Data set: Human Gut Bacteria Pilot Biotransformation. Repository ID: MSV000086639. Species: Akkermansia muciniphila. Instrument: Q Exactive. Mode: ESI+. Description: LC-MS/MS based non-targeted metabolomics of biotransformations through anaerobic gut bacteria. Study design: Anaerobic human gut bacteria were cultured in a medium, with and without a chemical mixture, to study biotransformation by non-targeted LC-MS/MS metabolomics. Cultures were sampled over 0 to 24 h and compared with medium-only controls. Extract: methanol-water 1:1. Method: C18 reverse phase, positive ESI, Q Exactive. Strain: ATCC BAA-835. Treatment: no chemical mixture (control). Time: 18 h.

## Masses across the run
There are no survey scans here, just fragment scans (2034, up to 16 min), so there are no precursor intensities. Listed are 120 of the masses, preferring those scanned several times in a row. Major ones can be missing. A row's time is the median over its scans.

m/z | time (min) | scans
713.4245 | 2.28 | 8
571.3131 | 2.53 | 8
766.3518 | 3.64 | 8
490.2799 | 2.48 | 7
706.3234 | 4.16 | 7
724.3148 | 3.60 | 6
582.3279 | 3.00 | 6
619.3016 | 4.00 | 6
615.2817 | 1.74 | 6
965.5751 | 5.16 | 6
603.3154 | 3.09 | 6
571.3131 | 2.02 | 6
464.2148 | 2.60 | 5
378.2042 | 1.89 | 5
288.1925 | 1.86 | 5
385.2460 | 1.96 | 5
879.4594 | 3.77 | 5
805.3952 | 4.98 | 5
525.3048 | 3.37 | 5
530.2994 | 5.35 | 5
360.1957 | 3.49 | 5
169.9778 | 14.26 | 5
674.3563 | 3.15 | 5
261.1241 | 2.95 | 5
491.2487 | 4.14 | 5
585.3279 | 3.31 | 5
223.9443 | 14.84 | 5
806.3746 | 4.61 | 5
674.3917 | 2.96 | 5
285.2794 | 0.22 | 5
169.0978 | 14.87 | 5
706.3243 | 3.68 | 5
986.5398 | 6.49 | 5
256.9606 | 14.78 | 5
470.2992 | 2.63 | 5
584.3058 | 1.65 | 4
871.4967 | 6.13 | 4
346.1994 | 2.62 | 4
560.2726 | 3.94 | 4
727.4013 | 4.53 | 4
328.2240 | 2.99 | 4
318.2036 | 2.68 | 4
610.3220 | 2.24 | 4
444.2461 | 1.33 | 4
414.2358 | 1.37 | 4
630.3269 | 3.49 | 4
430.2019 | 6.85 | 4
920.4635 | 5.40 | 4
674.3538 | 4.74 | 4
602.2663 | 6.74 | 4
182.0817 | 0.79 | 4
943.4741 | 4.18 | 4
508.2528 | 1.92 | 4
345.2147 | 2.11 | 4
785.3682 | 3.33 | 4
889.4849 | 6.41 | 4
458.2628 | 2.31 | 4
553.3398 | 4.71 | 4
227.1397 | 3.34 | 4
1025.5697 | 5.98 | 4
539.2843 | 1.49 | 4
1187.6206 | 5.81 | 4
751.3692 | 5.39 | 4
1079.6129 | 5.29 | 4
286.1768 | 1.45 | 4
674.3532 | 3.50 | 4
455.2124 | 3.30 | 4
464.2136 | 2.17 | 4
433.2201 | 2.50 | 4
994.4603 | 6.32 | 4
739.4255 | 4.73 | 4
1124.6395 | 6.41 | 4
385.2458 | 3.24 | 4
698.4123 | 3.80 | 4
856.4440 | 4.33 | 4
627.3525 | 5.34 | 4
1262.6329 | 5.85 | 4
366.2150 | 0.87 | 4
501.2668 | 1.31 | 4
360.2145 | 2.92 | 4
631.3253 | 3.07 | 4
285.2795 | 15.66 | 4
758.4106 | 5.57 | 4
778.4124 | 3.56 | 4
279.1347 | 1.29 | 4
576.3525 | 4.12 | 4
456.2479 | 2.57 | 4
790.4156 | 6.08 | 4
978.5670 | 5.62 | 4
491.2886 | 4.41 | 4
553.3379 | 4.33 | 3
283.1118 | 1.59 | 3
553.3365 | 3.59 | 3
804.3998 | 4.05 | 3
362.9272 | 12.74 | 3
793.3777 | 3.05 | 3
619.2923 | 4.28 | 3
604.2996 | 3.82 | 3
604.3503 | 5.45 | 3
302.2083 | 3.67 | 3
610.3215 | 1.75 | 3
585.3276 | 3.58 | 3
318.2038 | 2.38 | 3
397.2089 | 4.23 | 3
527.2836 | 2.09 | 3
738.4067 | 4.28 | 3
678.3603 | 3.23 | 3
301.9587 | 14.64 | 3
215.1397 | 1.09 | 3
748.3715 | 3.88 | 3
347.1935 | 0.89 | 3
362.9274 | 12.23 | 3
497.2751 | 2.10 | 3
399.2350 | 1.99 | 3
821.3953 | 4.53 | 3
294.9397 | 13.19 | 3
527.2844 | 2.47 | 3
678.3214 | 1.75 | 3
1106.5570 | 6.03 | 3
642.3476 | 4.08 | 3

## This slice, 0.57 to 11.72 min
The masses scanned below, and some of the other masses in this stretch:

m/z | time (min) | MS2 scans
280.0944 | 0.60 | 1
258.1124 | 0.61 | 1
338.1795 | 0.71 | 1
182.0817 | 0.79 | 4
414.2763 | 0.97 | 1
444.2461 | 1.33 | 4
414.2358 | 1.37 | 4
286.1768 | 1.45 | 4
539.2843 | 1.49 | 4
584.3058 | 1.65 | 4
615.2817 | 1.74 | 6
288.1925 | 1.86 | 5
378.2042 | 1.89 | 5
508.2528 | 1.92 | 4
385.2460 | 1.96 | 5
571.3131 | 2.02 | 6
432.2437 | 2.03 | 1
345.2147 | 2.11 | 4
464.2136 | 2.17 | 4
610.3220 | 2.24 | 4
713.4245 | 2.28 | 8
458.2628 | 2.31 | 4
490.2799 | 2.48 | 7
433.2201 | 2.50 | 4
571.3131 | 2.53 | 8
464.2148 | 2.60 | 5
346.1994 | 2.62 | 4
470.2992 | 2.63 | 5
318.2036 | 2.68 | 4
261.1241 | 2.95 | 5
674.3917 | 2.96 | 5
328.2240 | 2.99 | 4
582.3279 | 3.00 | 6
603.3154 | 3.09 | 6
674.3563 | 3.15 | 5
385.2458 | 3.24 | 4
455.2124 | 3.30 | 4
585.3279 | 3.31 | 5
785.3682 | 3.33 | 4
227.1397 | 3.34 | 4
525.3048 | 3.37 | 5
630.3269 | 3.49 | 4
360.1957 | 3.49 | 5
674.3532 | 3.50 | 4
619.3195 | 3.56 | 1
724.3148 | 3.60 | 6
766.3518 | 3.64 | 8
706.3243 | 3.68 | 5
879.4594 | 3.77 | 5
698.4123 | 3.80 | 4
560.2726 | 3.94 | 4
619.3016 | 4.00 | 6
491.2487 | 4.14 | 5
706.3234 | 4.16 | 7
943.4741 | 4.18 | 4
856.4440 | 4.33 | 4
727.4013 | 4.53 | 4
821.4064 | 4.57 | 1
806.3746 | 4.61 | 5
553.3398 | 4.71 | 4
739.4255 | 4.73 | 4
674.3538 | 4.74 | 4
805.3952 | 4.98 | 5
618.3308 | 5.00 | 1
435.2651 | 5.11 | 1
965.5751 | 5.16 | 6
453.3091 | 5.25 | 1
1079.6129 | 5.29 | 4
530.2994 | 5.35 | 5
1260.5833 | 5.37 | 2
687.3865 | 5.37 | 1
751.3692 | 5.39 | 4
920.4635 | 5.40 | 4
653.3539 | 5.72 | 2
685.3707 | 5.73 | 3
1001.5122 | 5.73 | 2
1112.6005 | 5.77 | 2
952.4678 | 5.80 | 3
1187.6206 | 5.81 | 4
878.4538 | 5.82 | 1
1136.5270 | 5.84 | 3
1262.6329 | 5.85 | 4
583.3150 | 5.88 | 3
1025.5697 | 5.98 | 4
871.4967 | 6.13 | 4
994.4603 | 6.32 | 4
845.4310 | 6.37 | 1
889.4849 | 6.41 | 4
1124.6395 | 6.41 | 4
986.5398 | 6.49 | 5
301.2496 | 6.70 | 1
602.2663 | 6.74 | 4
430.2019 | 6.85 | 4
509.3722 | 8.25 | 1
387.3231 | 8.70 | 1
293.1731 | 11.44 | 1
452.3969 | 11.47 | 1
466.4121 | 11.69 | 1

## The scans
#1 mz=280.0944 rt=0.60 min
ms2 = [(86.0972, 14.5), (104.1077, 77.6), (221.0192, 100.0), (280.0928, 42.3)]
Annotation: C8H20NO6P, seen as [M+Na]+; assigned to Glycero-3-phosphocholine, C[N+](C)(C)CCOP(=O)([O-])OCC(O)CO. Class: Glycerophospholipids.
Possible structures for C8H20NO6P [M+Na]+ (probability): Glycero-3-phosphocholine, C[N+](C)(C)CCOP(=O)([O-])OCC(O)CO 0.98 | none of these 0.02
Annotated peaks: m/z 280.0928 C8H20NNaO6P+ precursor | m/z 221.0192 C5H11NaO6P+ from *CCOP(=O)([O-])OCC(O)CO | m/z 104.1077 C5H14NO+ choline | m/z 86.0972 C5H12N+ loss of C3H8NaO6P

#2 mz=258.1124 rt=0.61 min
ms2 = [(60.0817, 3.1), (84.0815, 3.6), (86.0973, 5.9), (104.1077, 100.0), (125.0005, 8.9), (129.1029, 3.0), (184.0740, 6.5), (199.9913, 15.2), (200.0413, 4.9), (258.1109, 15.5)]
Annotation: Appears at about the same time as scan 1, and the two masses fit one molecule, C8H20NO6P, as [M+Na]+ there and [M+H]+ here. Without that clue: Candidate ion formulas, none certain: C15H16NO3+, score 0.38. Small ions: 104.1077 C5H14NO+, 86.0973 C5H12N+. Possible markers: 104.1077 (choline).

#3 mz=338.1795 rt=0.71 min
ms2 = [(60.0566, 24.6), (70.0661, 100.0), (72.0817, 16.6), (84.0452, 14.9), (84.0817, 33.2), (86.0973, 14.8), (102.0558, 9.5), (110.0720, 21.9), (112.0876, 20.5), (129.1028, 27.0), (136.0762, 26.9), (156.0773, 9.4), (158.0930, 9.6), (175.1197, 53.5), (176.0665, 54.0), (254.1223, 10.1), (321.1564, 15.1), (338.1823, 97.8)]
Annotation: Small ions: 158.0930 C6H12N3O2+, 156.0773 C6H10N3O2+, 136.0762 C8H10NO+, 129.1028 C6H13N2O+, 112.0876 C5H10N3+, 110.0720 C5H8N3+, 102.0558 C4H8NO2+, 86.0973 C5H12N+, 84.0817 C5H10N+, 84.0452 C4H6NO+. Possible markers: 136.0762 (tyrosine immonium), 110.0720 (histidine immonium), 84.0817 (lysine or pipecolate immonium).

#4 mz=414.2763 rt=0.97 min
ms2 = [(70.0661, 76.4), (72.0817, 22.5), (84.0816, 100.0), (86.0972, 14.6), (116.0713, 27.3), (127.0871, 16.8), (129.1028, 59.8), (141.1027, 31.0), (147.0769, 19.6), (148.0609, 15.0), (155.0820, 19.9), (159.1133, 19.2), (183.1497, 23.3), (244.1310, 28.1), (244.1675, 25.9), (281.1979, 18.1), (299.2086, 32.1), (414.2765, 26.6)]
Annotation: Small ions: 159.1133 C7H15N2O2+, 155.0820 C7H11N2O2+, 148.0609 C5H10NO4+, 147.0769 C5H11N2O3+, 141.1027 C7H13N2O+, 129.1028 C6H13N2O+, 127.0871 C6H11N2O+, 116.0713 C5H10NO2+, 86.0972 C5H12N+, 84.0816 C5H10N+. Possible markers: 84.0816 (lysine or pipecolate immonium).

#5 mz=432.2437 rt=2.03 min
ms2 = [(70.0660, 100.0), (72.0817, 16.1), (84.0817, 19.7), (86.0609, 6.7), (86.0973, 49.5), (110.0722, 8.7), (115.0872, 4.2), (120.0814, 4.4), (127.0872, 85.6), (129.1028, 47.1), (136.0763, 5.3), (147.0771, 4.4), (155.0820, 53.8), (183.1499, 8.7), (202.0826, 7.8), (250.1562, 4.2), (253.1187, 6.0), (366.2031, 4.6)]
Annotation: Small ions: 155.0820 C7H11N2O2+, 136.0763 C8H10NO+, 129.1028 C6H13N2O+, 127.0872 C6H11N2O+, 86.0973 C5H12N+, 86.0609 C4H8NO+, 84.0817 C5H10N+. Possible markers: 86.0973 (leucine or isoleucine immonium), 84.0817 (lysine or pipecolate immonium).

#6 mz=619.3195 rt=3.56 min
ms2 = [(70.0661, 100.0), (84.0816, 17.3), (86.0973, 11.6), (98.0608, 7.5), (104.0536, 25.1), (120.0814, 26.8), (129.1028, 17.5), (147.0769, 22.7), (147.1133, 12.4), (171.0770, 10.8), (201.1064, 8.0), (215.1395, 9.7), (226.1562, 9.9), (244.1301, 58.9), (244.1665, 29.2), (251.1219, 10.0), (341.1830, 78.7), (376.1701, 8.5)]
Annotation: Small ions: 171.0770 C7H11N2O3+, 147.1133 C6H15N2O2+, 147.0769 C5H11N2O3+, 129.1028 C6H13N2O+, 120.0814 C8H10N+, 98.0608 C5H8NO+, 86.0973 C5H12N+, 84.0816 C5H10N+. Possible markers: 120.0814 (phenylalanine immonium), 84.0816 (lysine or pipecolate immonium).

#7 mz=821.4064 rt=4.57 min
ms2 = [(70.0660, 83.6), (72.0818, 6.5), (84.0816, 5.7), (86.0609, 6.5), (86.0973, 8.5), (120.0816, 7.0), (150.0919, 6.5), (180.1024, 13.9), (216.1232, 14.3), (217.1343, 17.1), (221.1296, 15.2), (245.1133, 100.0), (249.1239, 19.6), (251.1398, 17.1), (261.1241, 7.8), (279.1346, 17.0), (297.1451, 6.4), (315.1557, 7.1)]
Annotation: Small ions: 150.0919 C9H12NO+, 120.0816 C8H10N+, 86.0973 C5H12N+, 86.0609 C4H8NO+, 84.0816 C5H10N+.

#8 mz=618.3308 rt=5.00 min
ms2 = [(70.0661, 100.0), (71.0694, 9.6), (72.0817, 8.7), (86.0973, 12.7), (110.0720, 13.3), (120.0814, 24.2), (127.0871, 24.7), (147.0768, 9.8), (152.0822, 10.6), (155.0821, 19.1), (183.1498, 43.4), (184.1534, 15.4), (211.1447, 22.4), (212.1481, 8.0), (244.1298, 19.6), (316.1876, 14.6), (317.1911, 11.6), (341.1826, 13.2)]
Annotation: Small ions: 155.0821 C7H11N2O2+, 152.0822 C7H10N3O+, 147.0768 C5H11N2O3+, 127.0871 C6H11N2O+, 120.0814 C8H10N+, 110.0720 C5H8N3+, 86.0973 C5H12N+. Possible markers: 120.0814 (phenylalanine immonium).

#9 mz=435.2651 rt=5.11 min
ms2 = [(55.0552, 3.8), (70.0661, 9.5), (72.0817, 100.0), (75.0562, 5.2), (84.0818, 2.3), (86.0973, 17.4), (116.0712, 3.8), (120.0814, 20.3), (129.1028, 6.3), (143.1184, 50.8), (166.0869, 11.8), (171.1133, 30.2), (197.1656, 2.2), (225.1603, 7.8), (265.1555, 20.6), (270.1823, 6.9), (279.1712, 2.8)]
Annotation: Small ions: 171.1133 C8H15N2O2+, 143.1184 C7H15N2O+, 129.1028 C6H13N2O+, 120.0814 C8H10N+, 86.0973 C5H12N+. Possible markers: 120.0814 (phenylalanine immonium), 86.0973 (leucine or isoleucine immonium).

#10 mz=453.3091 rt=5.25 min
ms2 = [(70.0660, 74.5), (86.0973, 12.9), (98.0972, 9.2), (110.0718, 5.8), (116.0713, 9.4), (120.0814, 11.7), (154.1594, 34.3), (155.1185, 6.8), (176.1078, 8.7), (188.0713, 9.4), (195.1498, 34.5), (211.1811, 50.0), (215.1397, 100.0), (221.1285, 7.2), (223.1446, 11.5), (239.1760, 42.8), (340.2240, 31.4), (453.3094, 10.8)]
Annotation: Ion C23H41N4O5+, likely [M+H]+ of C23H40N4O5; structure open.
Annotated peaks: m/z 453.3094 C23H41N4O5+ precursor | m/z 340.2240 C17H30N3O4+ loss of C6H11NO | m/z 239.1760 C13H23N2O2+ | m/z 223.1446 C12H19N2O2+ | m/z 221.1285 C12H17N2O2+ | m/z 215.1397 C10H19N2O3+ | m/z 211.1811 C12H23N2O+ | m/z 195.1498 C11H19N2O+ | m/z 188.0713 C11H10NO2+ | m/z 176.1078 C11H14NO+ | m/z 155.1185 C8H15N2O+ | m/z 154.1594 C10H20N+ | m/z 120.0814 C8H10N+ | m/z 116.0713 C5H10NO2+ | m/z 110.0718 C5H8N3+ | m/z 98.0972 C6H12N+ | m/z 86.0973 C5H12N+ | m/z 70.0660 C4H8N+

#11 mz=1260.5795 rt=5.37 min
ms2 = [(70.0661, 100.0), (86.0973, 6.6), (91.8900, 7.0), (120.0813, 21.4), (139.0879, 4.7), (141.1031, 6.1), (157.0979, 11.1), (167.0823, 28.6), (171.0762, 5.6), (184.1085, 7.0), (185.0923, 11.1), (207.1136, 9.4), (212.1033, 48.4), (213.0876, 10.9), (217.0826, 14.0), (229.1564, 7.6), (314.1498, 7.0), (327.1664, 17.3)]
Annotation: Small ions: 167.0823 C8H11N2O2+, 157.0979 C7H13N2O2+, 141.1031 C7H13N2O+, 120.0813 C8H10N+, 86.0973 C5H12N+. Possible markers: 120.0813 (phenylalanine immonium).

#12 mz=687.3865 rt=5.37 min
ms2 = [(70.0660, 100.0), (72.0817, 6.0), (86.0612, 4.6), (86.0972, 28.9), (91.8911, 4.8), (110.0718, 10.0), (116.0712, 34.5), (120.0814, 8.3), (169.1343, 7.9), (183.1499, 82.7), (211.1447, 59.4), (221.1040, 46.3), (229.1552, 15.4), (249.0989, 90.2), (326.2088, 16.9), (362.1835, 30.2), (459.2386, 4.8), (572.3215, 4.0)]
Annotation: Ion C33H51N8O8+, likely [M+H]+ of C33H50N8O8; structure open. Class: Polypeptides.
Annotated peaks: m/z 459.2386 C26H35O7+ | m/z 326.2088 C16H28N3O4+ | m/z 249.0989 C11H13N4O3+ | m/z 229.1552 C11H21N2O3+ | m/z 221.1040 C10H13N4O2+ | m/z 211.1447 C11H19N2O2+ | m/z 183.1499 C10H19N2O+ | m/z 169.1343 C9H17N2O+ | m/z 120.0814 C8H10N+ | m/z 116.0712 C5H10NO2+ | m/z 110.0718 C5H8N3+ | m/z 86.0972 C5H12N+ | m/z 86.0612 C4H8NO+ | m/z 72.0817 C4H10N+ | m/z 70.0660 C4H8N+

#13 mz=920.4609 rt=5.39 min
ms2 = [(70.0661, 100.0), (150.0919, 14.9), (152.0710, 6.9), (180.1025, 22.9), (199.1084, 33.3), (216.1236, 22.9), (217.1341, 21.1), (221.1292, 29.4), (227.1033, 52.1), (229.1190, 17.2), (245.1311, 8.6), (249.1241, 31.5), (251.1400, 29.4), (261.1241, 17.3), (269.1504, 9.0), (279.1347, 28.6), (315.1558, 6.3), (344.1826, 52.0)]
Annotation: Small ions: 152.0710 C8H10NO2+, 150.0919 C9H12NO+.

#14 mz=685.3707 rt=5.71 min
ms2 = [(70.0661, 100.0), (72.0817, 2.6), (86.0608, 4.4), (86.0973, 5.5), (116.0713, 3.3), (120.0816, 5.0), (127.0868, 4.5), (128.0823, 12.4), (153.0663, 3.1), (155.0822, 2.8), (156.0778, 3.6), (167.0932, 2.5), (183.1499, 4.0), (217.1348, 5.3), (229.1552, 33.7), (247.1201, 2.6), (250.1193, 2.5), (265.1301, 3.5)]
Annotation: Tentative composition C33H49N8O8+.
Annotated peaks: m/z 229.1552 C11H21N2O3+ | m/z 217.1348 C13H17N2O+ | m/z 128.0823 C5H10N3O+ | m/z 127.0868 C6H11N2O+ | m/z 120.0816 C8H10N+ | m/z 86.0973 C5H12N+ | m/z 86.0608 C4H8NO+ | m/z 70.0661 C4H8N+

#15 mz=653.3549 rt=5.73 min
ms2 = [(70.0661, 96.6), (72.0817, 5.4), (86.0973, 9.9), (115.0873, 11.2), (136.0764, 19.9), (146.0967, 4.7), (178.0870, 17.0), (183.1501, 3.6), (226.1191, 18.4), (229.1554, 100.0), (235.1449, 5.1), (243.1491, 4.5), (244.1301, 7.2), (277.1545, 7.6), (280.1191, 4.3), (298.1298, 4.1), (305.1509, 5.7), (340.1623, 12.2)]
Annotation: Small ions: 136.0764 C8H10NO+, 115.0873 C5H11N2O+. Possible markers: 136.0764 (tyrosine immonium).

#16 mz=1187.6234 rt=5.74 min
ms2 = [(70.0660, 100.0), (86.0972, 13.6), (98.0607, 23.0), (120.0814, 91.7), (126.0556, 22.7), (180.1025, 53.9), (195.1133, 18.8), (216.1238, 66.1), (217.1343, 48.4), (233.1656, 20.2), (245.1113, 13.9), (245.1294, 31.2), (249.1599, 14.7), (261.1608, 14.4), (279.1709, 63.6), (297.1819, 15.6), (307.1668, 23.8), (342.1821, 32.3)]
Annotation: Small ions: 126.0556 C6H8NO2+, 120.0814 C8H10N+, 98.0607 C5H8NO+, 86.0972 C5H12N+. Possible markers: 120.0814 (phenylalanine immonium).

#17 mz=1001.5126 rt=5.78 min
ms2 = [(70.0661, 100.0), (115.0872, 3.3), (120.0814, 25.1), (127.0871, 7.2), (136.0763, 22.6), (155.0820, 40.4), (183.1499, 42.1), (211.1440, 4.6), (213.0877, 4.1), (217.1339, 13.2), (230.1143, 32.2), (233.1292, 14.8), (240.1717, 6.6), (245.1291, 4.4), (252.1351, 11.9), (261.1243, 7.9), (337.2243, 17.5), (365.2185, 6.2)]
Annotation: [M+H]+ of C50H68N10O12; a weak lead is CCC(C)C(NC(=O)C1CCCN1C(=O)CNC(=O)C1CCCN1C(=O)C(Cc1ccccc1)NC(=O)C1CCCN1C(=O)C(N)Cc1ccc(O)cc1)C(=O)N1CCCC1C(=O)NC(CC(N)=O)C(=O)O or something close to it.
Possible structures for C50H68N10O12 [M+H]+ (probability): CCC(C)C(NC(=O)C1CCCN1C(=O)CNC(=O)C1CCCN1C(=O)C(Cc1ccccc1)NC(=O)C1CCCN1C(=O)C(N)Cc1ccc(O)cc1)C(=O)N1CCCC1C(=O)NC(CC(N)=O)C(=O)O 0.41 | none of these 0.59
Annotated peaks: m/z 261.1243 C14H17N2O3+ | m/z 252.1351 C12H18N3O3+ | m/z 245.1291 C14H17N2O2+ | m/z 240.1717 C12H22N3O2+ | m/z 233.1292 C13H17N2O2+ | m/z 230.1143 C9H16N3O4+ | m/z 217.1339 C13H17N2O+ | m/z 213.0877 C9H13N2O4+ | m/z 183.1499 C10H19N2O+ | m/z 155.0820 C7H11N2O2+ | m/z 136.0763 C8H10NO+ | m/z 127.0871 C6H11N2O+ | m/z 120.0814 C8H10N+ | m/z 70.0661 C4H8N+

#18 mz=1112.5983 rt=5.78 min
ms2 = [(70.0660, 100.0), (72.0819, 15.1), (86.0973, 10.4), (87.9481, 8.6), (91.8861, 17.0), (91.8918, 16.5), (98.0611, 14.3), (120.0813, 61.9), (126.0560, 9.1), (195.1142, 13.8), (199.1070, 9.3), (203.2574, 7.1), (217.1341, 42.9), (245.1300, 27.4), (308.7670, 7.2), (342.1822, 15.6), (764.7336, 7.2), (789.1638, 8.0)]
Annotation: Small ions: 126.0560 C6H8NO2+, 120.0813 C8H10N+, 86.0973 C5H12N+. Possible markers: 120.0813 (phenylalanine immonium).

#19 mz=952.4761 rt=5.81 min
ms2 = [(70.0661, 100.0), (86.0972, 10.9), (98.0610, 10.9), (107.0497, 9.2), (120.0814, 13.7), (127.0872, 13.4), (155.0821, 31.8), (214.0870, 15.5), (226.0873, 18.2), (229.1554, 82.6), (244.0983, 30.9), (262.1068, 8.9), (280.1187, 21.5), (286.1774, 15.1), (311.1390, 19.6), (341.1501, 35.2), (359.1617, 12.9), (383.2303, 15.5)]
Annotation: Small ions: 155.0821 C7H11N2O2+, 127.0872 C6H11N2O+, 120.0814 C8H10N+, 107.0497 C7H7O+, 98.0610 C5H8NO+, 86.0972 C5H12N+.

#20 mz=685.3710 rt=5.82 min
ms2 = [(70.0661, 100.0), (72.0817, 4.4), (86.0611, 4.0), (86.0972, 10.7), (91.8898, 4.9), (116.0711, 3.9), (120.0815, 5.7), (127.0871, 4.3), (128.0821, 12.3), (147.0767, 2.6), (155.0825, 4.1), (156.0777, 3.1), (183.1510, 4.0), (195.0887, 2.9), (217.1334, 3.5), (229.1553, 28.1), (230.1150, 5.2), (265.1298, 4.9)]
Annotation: Tentative composition C33H49N8O8+.
Annotated peaks: m/z 229.1553 C11H21N2O3+ | m/z 155.0825 C7H11N2O2+ | m/z 128.0821 C5H10N3O+ | m/z 127.0871 C6H11N2O+ | m/z 120.0815 C8H10N+ | m/z 86.0972 C5H12N+ | m/z 72.0817 C4H10N+ | m/z 70.0661 C4H8N+

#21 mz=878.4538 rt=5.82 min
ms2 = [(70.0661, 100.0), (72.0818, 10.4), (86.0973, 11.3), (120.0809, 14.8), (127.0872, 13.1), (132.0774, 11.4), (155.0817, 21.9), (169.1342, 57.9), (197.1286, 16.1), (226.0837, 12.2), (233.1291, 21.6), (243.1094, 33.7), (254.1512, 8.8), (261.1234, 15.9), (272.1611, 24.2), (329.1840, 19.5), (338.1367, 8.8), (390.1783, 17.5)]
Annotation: Small ions: 169.1342 C9H17N2O+, 155.0817 C7H11N2O2+, 127.0872 C6H11N2O+, 120.0809 C8H10N+, 86.0973 C5H12N+.

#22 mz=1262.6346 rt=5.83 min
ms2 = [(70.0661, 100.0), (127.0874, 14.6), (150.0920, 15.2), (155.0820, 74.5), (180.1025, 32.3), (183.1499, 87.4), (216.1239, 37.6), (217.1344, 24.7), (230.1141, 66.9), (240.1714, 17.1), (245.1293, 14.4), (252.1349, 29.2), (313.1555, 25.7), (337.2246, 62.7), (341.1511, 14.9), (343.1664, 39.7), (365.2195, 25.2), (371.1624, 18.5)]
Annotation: Small ions: 155.0820 C7H11N2O2+, 150.0920 C9H12NO+, 127.0874 C6H11N2O+.

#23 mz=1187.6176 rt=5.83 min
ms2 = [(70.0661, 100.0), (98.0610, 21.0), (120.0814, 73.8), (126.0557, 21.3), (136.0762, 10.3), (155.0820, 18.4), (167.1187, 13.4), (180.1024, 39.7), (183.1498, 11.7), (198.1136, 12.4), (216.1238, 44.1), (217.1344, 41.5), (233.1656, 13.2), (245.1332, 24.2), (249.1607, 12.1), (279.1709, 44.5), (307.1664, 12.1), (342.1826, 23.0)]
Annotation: Small ions: 167.1187 C9H15N2O+, 155.0820 C7H11N2O2+, 136.0762 C8H10NO+, 126.0557 C6H8NO2+, 120.0814 C8H10N+, 98.0610 C5H8NO+. Possible markers: 120.0814 (phenylalanine immonium).

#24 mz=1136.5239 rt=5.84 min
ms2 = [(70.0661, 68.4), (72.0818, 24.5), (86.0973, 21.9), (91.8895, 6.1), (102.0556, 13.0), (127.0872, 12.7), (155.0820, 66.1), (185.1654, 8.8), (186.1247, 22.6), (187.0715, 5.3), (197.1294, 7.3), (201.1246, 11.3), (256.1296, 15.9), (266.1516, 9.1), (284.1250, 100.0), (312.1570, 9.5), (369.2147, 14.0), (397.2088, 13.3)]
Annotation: Small ions: 155.0820 C7H11N2O2+, 127.0872 C6H11N2O+, 102.0556 C4H8NO2+, 86.0973 C5H12N+. Possible markers: 86.0973 (leucine or isoleucine immonium).

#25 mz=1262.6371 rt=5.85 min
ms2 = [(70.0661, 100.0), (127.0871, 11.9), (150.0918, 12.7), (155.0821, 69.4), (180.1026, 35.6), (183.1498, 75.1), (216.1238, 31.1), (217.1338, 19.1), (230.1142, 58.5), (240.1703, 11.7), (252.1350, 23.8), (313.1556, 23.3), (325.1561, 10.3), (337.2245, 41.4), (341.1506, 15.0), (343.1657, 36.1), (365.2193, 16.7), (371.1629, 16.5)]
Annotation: Small ions: 155.0821 C7H11N2O2+, 150.0918 C9H12NO+, 127.0871 C6H11N2O+.

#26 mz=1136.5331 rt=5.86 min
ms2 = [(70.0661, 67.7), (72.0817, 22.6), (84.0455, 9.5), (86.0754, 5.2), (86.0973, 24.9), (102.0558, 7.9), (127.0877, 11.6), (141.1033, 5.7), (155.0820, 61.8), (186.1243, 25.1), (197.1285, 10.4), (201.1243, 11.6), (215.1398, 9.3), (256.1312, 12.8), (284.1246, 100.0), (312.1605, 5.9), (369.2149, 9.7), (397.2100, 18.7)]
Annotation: Small ions: 155.0820 C7H11N2O2+, 141.1033 C7H13N2O+, 127.0877 C6H11N2O+, 102.0558 C4H8NO2+, 86.0973 C5H12N+. Possible markers: 86.0973 (leucine or isoleucine immonium).

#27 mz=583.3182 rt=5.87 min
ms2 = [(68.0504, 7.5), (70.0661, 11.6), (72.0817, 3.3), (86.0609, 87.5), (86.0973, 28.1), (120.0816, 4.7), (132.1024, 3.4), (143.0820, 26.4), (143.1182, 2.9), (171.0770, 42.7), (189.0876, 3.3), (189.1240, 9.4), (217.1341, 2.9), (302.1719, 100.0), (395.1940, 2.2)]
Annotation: Small ions: 171.0770 C7H11N2O3+, 143.0820 C6H11N2O2+, 86.0973 C5H12N+, 86.0609 C4H8NO+. Possible markers: 86.0973 (leucine or isoleucine immonium).

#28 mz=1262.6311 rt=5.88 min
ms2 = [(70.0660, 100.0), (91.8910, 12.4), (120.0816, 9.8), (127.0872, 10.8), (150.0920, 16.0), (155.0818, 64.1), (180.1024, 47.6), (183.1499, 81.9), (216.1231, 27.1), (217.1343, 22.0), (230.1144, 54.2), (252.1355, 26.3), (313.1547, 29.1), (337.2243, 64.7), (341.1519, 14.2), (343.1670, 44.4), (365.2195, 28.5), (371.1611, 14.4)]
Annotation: Small ions: 155.0818 C7H11N2O2+, 150.0920 C9H12NO+, 127.0872 C6H11N2O+, 120.0816 C8H10N+.

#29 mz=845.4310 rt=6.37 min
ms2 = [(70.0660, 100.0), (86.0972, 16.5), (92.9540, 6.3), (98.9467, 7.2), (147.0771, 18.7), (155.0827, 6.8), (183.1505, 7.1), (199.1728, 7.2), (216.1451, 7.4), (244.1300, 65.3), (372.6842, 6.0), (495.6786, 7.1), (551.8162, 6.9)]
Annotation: Small ions: 155.0827 C7H11N2O2+, 147.0771 C5H11N2O3+, 86.0972 C5H12N+. Possible markers: 86.0972 (leucine or isoleucine immonium).

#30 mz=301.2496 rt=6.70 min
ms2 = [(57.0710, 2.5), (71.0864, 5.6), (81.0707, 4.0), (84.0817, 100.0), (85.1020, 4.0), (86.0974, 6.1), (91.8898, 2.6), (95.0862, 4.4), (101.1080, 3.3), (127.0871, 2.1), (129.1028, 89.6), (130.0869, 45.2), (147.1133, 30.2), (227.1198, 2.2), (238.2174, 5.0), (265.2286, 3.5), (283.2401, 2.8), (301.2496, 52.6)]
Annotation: [M+H]+ of Lys-C10:0 (C16H32N2O3); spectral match. CCCCCCCCCC(=O)NC(CCCCN)C(=O)O Could also be C10:0 N-Acyl Lysine (CCCCCCCCCC(=O)NCCCCC(N)C(=O)O).
Annotated peaks: m/z 301.2496 C16H33N2O3+ precursor | m/z 283.2401 C16H31N2O2+ loss of H2O | m/z 265.2286 C16H29N2O+ loss of 2 H2O | m/z 238.2174 C15H28NO+ loss of CH5NO2 | m/z 147.1133 C6H15N2O2+ loss of C10H18O | m/z 130.0869 C6H12NO2+ loss of C10H21NO | m/z 129.1028 C6H13N2O+ loss of C10H20O2 | m/z 101.1080 C5H13N2+ | m/z 95.0862 C7H11+ | m/z 85.1020 C6H13+ | m/z 84.0817 C5H10N+ | m/z 81.0707 C6H9+ | m/z 71.0864 C5H11+ | m/z 57.0710 C4H9+

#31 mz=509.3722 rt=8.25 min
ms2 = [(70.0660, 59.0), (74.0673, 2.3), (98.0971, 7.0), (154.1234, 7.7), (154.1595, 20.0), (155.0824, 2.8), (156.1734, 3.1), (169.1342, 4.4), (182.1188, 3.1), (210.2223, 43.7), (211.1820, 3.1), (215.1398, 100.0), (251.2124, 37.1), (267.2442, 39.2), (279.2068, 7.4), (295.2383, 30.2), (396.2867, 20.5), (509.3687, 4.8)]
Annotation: Small ions: 154.1595 C10H20N+, 154.1234 C9H16NO+, 98.0971 C6H12N+.

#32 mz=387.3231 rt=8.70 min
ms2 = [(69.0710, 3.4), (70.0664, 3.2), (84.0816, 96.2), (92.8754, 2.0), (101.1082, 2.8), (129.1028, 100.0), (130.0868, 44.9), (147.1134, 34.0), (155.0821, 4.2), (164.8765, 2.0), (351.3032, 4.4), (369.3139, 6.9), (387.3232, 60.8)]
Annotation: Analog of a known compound (CCCCCCCCCCCCCCC(=O)NC(CCCCN)C(=O)O); mass difference +15.9949, +O. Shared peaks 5, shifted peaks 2. That gives C21H42N2O4 ([M+H]+). Suggests an extra oxygen (hydroxylated or oxidized form).
Annotated peaks: m/z 387.3232 C21H43N2O4+ precursor | m/z 369.3139 C21H41N2O3+ loss of H2O | m/z 351.3032 C21H39N2O2+ loss of 2 H2O | m/z 147.1134 C6H15N2O2+ | m/z 130.0868 C6H12NO2+ | m/z 129.1028 C6H13N2O+ | m/z 101.1082 C5H13N2+ | m/z 84.0816 C5H10N+

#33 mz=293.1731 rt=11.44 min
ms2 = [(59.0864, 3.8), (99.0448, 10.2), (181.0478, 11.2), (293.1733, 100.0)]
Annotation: Tentative composition C15H26NaO4+.
Annotated peaks: m/z 293.1733 C15H26NaO4+ precursor | m/z 181.0478 C7H10NaO4+ loss of C8H16 | m/z 99.0448 C5H7O2+ loss of C10H19NaO2 | m/z 59.0864 C4H11+

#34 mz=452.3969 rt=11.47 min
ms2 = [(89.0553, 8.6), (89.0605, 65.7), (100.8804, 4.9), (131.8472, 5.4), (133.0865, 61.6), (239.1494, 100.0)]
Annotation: Likely CCCCCCCCCCCCCCOCCOCCOCCOCCOCCO or a close isomer (C24H50O6, [M+NH4]+). Class: Organooxygen compounds.
Annotated peaks: m/z 239.1494 C10H23O6+

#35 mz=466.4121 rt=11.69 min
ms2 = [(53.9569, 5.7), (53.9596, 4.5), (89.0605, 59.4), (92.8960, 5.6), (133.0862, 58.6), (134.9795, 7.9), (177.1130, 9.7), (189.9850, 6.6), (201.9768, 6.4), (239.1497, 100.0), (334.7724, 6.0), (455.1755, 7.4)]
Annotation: Ion C25H56NO6+, likely [M+NH4]+ of C25H52O6; structure open.
Possible structures for C25H52O6 [M+NH4]+ (probability): CCCCCCCCCCCCCCCOCCOCCOCCOCCOCCO 0.29 | CCCCCCCCCCCCCC(C)OCCOCCOCCOCCOCCO (in silico) 0.06 | none of these 0.65
Annotated peaks: m/z 239.1497 C10H23O6+

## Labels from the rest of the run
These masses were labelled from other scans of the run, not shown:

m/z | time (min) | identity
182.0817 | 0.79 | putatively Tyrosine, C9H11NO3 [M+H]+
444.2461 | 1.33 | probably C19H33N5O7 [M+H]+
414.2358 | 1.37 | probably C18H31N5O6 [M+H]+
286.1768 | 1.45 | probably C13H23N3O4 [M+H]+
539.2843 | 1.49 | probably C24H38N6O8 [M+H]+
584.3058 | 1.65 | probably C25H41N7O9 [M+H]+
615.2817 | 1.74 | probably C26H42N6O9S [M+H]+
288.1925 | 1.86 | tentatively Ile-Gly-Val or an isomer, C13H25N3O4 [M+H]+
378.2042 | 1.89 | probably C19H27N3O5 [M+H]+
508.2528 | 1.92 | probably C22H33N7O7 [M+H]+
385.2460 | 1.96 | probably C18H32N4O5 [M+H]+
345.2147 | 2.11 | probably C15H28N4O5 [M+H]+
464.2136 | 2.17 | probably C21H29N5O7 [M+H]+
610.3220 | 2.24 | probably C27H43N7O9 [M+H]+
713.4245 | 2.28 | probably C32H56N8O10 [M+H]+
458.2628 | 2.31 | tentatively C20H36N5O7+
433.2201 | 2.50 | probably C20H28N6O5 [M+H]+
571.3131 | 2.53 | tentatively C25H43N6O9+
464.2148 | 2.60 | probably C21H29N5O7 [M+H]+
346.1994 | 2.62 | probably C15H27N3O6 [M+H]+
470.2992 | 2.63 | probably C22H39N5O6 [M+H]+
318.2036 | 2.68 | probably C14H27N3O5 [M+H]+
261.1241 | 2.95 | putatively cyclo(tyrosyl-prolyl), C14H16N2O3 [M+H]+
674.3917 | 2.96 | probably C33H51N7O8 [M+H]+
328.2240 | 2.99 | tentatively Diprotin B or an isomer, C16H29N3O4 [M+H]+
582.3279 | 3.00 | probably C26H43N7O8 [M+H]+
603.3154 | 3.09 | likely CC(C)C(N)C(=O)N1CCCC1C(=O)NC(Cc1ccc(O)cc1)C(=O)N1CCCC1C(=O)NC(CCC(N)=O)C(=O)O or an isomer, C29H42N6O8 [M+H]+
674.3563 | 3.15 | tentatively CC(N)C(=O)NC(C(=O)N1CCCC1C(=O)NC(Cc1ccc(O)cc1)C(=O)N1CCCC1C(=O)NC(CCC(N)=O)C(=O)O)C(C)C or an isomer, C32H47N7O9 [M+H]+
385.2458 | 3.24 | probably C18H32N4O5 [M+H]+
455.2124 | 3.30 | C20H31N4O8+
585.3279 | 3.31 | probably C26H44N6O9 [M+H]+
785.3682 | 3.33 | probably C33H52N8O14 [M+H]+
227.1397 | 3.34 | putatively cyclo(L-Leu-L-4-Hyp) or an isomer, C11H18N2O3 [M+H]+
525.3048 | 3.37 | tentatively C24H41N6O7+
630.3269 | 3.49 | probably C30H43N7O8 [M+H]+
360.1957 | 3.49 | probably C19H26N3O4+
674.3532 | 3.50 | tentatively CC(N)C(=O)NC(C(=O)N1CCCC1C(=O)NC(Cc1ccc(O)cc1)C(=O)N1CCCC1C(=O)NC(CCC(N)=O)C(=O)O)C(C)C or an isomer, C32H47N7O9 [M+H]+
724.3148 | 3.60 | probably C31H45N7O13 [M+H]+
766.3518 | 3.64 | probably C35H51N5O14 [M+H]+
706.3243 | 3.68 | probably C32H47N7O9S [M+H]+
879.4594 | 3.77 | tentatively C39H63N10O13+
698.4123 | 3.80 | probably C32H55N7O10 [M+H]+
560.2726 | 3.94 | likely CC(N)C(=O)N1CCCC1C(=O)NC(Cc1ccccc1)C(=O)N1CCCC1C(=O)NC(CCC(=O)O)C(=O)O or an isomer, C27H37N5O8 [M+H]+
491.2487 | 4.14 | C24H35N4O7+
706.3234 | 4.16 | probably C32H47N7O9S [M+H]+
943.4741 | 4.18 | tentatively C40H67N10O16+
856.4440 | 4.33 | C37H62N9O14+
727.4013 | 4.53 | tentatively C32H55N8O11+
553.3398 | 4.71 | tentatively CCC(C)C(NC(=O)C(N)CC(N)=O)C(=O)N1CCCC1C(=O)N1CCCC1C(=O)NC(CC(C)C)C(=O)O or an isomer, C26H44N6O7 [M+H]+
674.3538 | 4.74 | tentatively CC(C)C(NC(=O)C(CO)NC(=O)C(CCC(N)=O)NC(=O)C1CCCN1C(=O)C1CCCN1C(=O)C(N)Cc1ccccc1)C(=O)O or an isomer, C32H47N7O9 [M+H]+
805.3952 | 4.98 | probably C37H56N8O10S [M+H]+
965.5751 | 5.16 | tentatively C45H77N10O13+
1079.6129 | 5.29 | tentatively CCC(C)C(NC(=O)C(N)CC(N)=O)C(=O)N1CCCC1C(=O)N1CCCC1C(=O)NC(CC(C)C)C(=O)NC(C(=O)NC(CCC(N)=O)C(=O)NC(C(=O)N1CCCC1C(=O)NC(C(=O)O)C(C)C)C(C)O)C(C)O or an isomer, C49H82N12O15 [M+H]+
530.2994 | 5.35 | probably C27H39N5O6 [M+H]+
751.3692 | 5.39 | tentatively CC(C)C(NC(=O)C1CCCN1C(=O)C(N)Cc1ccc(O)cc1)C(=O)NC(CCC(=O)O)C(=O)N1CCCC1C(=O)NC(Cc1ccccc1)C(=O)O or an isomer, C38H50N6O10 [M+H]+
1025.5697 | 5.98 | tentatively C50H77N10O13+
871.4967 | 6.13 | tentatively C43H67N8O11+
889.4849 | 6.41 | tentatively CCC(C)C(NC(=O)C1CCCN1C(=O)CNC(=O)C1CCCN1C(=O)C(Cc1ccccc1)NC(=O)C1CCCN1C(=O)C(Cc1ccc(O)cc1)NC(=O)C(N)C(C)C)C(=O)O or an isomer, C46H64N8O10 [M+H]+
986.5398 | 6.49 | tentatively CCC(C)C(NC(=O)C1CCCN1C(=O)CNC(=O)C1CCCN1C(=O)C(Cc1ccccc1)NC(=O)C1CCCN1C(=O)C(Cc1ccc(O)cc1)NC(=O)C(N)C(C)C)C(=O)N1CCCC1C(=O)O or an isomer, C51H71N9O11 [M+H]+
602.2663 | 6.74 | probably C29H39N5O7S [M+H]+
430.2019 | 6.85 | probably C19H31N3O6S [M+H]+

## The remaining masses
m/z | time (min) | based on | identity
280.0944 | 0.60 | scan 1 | Glycero-3-phosphocholine, C8H20NO6P [M+Na]+
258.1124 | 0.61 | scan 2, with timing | probably [M+H]+ of the molecule that gives 280.0944 (Glycero-3-phosphocholine)
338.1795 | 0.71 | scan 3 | no label
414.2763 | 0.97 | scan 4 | no label
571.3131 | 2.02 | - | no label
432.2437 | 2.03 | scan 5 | no label
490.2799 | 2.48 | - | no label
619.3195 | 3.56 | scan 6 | no label
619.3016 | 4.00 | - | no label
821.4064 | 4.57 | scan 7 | no label
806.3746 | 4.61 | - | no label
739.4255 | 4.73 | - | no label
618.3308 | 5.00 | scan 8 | no label
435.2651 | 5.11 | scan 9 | no label
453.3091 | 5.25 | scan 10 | probably C23H40N4O5 [M+H]+
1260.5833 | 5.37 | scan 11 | no label
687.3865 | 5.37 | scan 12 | probably C33H50N8O8 [M+H]+
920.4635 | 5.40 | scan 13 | no label
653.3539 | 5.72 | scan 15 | no label
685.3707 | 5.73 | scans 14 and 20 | tentatively C33H49N8O8+
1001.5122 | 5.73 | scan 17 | tentatively CCC(C)C(NC(=O)C1CCCN1C(=O)CNC(=O)C1CCCN1C(=O)C(Cc1ccccc1)NC(=O)C1CCCN1C(=O)C(N)Cc1ccc(O)cc1)C(=O)N1CCCC1C(=O)NC(CC(N)=O)C(=O)O or an isomer, C50H68N10O12 [M+H]+
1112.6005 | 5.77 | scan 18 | no label
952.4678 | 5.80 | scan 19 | no label
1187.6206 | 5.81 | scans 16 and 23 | no label
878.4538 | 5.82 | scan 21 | no label
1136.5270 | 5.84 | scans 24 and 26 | no label
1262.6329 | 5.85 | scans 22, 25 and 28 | no label
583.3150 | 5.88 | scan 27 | no label
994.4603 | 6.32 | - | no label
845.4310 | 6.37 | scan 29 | no label
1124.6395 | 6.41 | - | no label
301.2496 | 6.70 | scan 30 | putatively Lys-C10:0 or an isomer, C16H32N2O3 [M+H]+
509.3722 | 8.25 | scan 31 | no label
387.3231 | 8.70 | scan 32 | probably C21H42N2O4 [M+H]+
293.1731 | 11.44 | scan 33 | tentatively C15H26NaO4+
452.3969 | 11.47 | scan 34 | likely CCCCCCCCCCCCCCOCCOCCOCCOCCOCCO or an isomer, C24H50O6 [M+NH4]+, usually a lab contaminant
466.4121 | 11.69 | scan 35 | probably C25H52O6 [M+NH4]+

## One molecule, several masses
- At 0.60 min, 2 masses probably come from one molecule, Glycero-3-phosphocholine (C8H20NO6P): 280.0944 [M+Na]+ and 258.1124 [M+H]+.